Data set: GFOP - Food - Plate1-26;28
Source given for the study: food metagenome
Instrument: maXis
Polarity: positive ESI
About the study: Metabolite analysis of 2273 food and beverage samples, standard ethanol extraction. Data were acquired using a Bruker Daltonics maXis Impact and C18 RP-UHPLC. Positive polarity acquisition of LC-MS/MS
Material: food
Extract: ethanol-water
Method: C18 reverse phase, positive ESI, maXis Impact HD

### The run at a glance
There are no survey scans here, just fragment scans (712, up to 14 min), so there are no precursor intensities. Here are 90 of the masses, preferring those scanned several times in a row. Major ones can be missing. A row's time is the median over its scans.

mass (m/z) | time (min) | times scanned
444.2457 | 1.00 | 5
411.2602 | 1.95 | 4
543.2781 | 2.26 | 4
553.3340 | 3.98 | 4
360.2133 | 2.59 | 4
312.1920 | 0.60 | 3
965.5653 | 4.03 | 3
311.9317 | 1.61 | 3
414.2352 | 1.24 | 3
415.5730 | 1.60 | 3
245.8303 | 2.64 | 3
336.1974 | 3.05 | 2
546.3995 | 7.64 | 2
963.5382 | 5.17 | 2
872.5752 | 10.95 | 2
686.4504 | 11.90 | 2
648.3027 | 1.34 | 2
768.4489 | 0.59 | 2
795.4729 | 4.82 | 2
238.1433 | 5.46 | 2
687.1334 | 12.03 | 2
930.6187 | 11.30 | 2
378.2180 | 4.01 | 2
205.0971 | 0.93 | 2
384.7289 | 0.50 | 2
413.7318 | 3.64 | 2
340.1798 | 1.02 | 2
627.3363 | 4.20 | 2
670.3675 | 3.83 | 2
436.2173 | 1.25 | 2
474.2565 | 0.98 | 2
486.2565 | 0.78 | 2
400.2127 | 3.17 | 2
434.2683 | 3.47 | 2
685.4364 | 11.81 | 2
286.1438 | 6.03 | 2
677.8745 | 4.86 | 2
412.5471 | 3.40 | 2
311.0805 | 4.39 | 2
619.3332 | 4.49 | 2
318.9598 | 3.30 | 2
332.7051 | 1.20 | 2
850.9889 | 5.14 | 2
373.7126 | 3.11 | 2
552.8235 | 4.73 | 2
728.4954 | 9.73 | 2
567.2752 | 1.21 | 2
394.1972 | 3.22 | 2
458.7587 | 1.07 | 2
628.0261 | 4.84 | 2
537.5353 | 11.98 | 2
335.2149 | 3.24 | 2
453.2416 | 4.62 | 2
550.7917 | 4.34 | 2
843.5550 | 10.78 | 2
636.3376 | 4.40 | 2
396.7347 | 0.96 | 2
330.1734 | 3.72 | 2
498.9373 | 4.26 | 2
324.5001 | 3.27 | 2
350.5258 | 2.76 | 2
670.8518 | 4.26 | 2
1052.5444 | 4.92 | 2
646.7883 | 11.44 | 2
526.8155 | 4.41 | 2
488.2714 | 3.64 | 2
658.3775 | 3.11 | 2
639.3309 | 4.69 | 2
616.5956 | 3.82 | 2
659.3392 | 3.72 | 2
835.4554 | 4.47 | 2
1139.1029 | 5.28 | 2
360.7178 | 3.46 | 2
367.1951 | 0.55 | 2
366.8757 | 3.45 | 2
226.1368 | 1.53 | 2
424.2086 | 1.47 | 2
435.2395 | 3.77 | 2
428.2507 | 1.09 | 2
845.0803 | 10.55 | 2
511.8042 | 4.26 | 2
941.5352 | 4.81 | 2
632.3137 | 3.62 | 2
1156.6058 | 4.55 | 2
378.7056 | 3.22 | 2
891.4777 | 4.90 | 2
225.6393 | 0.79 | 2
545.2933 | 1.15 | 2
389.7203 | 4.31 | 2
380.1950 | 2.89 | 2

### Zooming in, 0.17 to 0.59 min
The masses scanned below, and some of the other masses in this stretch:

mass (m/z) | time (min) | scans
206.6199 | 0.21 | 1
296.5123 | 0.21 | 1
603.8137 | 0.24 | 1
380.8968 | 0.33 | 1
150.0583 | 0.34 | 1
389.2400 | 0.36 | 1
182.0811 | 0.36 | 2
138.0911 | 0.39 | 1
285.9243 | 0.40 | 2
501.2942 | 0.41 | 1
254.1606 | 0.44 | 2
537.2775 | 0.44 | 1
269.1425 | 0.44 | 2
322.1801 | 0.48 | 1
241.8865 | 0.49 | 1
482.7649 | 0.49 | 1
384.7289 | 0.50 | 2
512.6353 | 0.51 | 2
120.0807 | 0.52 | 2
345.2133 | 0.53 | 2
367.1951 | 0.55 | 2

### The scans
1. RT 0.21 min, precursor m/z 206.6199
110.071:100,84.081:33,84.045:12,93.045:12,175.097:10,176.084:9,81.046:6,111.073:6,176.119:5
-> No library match. Formula: undetermined.

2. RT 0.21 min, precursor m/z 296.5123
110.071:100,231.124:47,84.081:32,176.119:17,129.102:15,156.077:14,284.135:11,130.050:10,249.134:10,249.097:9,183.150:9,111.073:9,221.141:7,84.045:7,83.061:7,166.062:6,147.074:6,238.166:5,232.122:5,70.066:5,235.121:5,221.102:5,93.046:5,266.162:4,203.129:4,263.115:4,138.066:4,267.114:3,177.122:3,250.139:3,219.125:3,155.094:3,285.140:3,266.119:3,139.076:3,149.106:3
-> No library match. Formula: undetermined. Small ions: 84.081 C5H10N+, 84.045 C4H6NO+, 83.061 C4H7N2+, 70.066 C4H8N+.

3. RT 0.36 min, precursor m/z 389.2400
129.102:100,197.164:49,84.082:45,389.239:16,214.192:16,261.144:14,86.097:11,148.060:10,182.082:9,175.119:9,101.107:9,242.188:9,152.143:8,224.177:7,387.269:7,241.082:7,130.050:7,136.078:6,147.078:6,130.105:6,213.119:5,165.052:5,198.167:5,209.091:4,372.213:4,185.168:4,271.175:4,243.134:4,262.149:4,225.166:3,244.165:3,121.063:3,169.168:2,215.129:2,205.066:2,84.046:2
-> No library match. Formula: undetermined. Small ions: 152.143 C10H18N+, 130.050 C5H8NO3+, 101.107 C5H13N2+, 86.097 C5H12N+.

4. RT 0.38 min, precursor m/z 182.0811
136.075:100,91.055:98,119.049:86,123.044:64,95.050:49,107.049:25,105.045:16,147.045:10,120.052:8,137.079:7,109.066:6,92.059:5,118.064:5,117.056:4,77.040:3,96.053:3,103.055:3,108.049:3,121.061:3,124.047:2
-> Level 2: Tyrosine | C9H11NO3 | [M+H]+ | NC(Cc1ccc(O)cc1)C(=O)O.
Assigned peaks: 91.055 = C7H7+ benzyl/tropylium; 95.050 = C6H7O+ from *c1ccc(O)cc1; 103.055 = C8H7+; 107.049 = C7H7O+ hydroxybenzyl; 119.049 = C8H7O+; 123.044 = C7H7O2+; 136.075 = C8H10NO+ tyrosine immonium; 147.045 = C9H7O2+

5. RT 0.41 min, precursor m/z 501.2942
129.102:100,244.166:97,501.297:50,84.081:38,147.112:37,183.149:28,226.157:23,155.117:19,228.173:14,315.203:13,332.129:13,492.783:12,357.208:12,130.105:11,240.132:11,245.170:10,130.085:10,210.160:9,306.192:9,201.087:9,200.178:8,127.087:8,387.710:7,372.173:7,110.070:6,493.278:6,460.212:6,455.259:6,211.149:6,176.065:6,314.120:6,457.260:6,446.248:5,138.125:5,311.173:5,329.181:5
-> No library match. Formula: undetermined. Small ions: 147.112 C6H15N2O2+, 84.081 C5H10N+.

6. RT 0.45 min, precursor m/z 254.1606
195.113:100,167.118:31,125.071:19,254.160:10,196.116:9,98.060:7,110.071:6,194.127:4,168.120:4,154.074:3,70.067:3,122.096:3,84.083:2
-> Tentatively Verpacamide A, NC(N)=NCCCC1NC(=O)C2CCCN2C1=O or a related isomer (C11H19N5O2, [M+H]+). (p = 0.68).
Assigned peaks: 98.060 = C5H8NO+; 110.071 = C5H8N3+; 125.071 = C6H9N2O+; 167.118 = C9H15N2O+; 194.127 = C10H16N3O+; 195.113 = C10H15N2O2+; 254.160 = C11H20N5O2+ (precursor)

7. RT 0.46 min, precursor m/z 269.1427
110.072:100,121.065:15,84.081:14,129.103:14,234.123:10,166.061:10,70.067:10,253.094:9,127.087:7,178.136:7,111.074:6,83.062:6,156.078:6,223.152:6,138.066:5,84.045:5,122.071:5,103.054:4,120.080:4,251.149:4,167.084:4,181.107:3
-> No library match. Formula: undetermined. Small ions: 127.087 C6H11N2O+, 121.065 C8H9O+, 84.081 C5H10N+.

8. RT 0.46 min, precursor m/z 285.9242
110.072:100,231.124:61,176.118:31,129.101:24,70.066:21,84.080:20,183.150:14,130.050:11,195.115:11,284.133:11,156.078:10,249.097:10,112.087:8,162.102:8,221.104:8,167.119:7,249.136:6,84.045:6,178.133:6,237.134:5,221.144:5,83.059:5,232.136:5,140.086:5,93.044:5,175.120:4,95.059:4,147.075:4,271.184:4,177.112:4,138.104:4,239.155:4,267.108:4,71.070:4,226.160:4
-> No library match. Formula: undetermined. Small ions: 84.080 C5H10N+, 84.045 C4H6NO+.

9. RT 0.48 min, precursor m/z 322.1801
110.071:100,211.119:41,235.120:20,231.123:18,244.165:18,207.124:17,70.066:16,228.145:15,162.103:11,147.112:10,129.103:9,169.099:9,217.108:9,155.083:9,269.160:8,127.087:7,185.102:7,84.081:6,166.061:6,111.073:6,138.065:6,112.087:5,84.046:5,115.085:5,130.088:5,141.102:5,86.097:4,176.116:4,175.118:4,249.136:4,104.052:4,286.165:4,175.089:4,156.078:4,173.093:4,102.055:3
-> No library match. Formula: undetermined. Small ions: 147.112 C6H15N2O2+, 129.103 C6H13N2O+, 84.081 C5H10N+, 70.066 C4H8N+.

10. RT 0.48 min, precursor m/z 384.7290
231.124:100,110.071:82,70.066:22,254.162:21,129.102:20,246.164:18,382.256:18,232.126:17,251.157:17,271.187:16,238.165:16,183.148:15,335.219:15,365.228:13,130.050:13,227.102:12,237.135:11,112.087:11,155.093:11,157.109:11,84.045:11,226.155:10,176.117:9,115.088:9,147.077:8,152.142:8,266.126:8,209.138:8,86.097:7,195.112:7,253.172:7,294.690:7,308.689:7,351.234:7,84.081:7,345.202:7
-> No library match. Formula: undetermined. Small ions: 130.050 C5H8NO3+, 86.097 C5H12N+, 84.081 C5H10N+, 84.045 C4H6NO+.

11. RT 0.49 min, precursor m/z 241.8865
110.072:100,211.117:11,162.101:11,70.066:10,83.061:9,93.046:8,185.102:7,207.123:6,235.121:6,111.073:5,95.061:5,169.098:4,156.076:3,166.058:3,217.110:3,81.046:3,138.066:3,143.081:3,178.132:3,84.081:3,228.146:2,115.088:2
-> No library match. Formula: undetermined.

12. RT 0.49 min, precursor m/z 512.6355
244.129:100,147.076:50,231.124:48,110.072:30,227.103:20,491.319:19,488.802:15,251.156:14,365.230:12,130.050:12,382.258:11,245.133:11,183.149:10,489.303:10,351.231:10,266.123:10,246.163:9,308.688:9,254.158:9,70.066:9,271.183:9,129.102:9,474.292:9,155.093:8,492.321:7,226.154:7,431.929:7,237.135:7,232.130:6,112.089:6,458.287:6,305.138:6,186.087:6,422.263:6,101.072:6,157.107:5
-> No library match. Formula: undetermined. Small ions: 147.076 C5H11N2O3+, 130.050 C5H8NO3+, 101.072 C4H9N2O+.

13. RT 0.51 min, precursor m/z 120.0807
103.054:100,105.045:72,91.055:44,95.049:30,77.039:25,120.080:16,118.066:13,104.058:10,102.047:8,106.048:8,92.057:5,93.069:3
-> Ion formula C8H10N+; adduct and structure open. (p = 1.00).
Assigned peaks: 77.039 = C6H5+; 91.055 = C7H7+; 103.054 = C8H7+; 120.080 = C8H10N+ (precursor)

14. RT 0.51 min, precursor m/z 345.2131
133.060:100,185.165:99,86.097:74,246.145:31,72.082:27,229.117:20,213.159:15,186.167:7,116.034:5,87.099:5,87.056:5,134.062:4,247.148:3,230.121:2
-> C15H29N4O5+; most likely C15H28N4O5 as [M+H]+. No structure assigned. (p = 1.00). Likely class: Polypeptides.
Assigned peaks: 72.082 = C4H10N+; 86.097 = C5H12N+; 87.056 = C3H7N2O+; 116.034 = C4H6NO3+; 133.060 = C4H9N2O3+; 185.165 = C10H21N2O+; 213.159 = C11H21N2O2+; 229.117 = C10H17N2O4+; 246.145 = C10H20N3O4+
Structure candidates for C15H28N4O5 [M+H]+, most likely first: Val-Leu-Asn, CC(C)CC(NC(=O)C(N)C(C)C)C(=O)NC(CC(N)=O)C(=O)O: 0.21; Val-Ile-Asn, CCC(C)C(NC(=O)C(N)C(C)C)C(=O)NC(CC(N)=O)C(=O)O: 0.08; not listed: 0.71

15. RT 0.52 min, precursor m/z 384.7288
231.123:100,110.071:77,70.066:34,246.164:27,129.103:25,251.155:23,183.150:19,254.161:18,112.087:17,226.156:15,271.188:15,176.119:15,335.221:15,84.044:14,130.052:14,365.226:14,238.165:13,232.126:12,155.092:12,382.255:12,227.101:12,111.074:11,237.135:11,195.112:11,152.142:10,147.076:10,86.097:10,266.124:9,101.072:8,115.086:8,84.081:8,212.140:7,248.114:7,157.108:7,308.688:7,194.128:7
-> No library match. Formula: undetermined. Small ions: 155.092 C6H11N4O+, 147.076 C5H11N2O3+, 129.103 C6H13N2O+, 115.086 C5H11N2O+, 86.097 C5H12N+, 84.081 C5H10N+, 84.044 C4H6NO+, 70.066 C4H8N+.

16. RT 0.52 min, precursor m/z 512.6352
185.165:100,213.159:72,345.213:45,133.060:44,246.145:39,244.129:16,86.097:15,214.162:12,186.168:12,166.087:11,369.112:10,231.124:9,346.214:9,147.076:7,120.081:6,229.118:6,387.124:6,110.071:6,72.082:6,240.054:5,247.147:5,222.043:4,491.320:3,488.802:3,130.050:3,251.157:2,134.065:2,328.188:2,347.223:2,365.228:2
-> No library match. Formula: undetermined. Small ions: 147.076 C5H11N2O3+, 120.081 C8H10N+, 86.097 C5H12N+.

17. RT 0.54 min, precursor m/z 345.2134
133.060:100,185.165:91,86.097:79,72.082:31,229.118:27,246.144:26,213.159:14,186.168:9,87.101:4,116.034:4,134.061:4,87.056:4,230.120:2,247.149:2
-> C15H29N4O5+; most likely C15H28N4O5 as [M+H]+. No structure assigned. (p = 1.00).
Assigned peaks: 86.097 = C5H12N+; 116.034 = C4H6NO3+; 133.060 = C4H9N2O3+; 185.165 = C10H21N2O+; 213.159 = C11H21N2O2+; 229.118 = C10H17N2O4+; 246.144 = C10H20N3O4+
Structure candidates for C15H28N4O5 [M+H]+, most likely first: Val-Leu-Asn, CC(C)CC(NC(=O)C(N)C(C)C)C(=O)NC(CC(N)=O)C(=O)O: 0.21; Val-Ile-Asn, CCC(C)C(NC(=O)C(N)C(C)C)C(=O)NC(CC(N)=O)C(=O)O: 0.08; not listed: 0.71

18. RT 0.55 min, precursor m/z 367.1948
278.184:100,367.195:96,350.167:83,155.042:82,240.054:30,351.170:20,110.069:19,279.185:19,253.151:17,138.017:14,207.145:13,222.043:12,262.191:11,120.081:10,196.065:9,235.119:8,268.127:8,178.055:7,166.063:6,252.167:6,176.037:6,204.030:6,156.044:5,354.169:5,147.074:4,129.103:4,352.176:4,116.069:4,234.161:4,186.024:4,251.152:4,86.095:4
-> Appears at about the same time as scan 14, and the two masses fit one molecule, C15H28N4O5, as [M+H]+ there and [M+Na]+ here. So this ion is probably C15H28N4NaO5+.
Assigned peaks: 110.069 = C3H9N3Na+; 120.081 = C8H10N+; 129.103 = C6H13N2O+; 138.017 = C4H5NNaO3+; 234.161 = C13H20N3O+; 252.167 = C11H23N3NaO2+; 278.184 = C13H25N3NaO2+; 350.167 = C15H25N3NaO5+; 367.195 = C15H28N4NaO5+ (precursor)

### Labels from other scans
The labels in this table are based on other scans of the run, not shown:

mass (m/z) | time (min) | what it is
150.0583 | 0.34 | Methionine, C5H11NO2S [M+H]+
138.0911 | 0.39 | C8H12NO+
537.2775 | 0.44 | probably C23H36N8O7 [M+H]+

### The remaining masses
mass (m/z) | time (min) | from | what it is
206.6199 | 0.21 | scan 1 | not assigned
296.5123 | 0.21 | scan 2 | not assigned
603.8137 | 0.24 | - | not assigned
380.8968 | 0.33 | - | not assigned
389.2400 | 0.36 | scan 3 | not assigned
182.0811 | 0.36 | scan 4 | putatively Tyrosine, C9H11NO3 [M+H]+
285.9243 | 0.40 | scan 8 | not assigned
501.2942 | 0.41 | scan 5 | not assigned
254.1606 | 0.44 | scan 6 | tentatively Verpacamide A or an isomer, C11H19N5O2 [M+H]+
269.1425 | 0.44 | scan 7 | not assigned
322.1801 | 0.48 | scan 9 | not assigned
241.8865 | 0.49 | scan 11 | not assigned
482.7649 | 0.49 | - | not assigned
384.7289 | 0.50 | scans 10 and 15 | not assigned
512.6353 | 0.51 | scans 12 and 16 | not assigned
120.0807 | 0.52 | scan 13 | C8H10N+
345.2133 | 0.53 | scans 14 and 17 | probably C15H28N4O5 [M+H]+
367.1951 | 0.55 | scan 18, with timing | probably [M+Na]+ of the molecule that gives 345.2133 (C15H28N4O5)

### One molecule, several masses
- At 0.53 min, 2 masses probably come from one molecule, C15H28N4O5: 345.2133 [M+H]+ and 367.1951 [M+Na]+.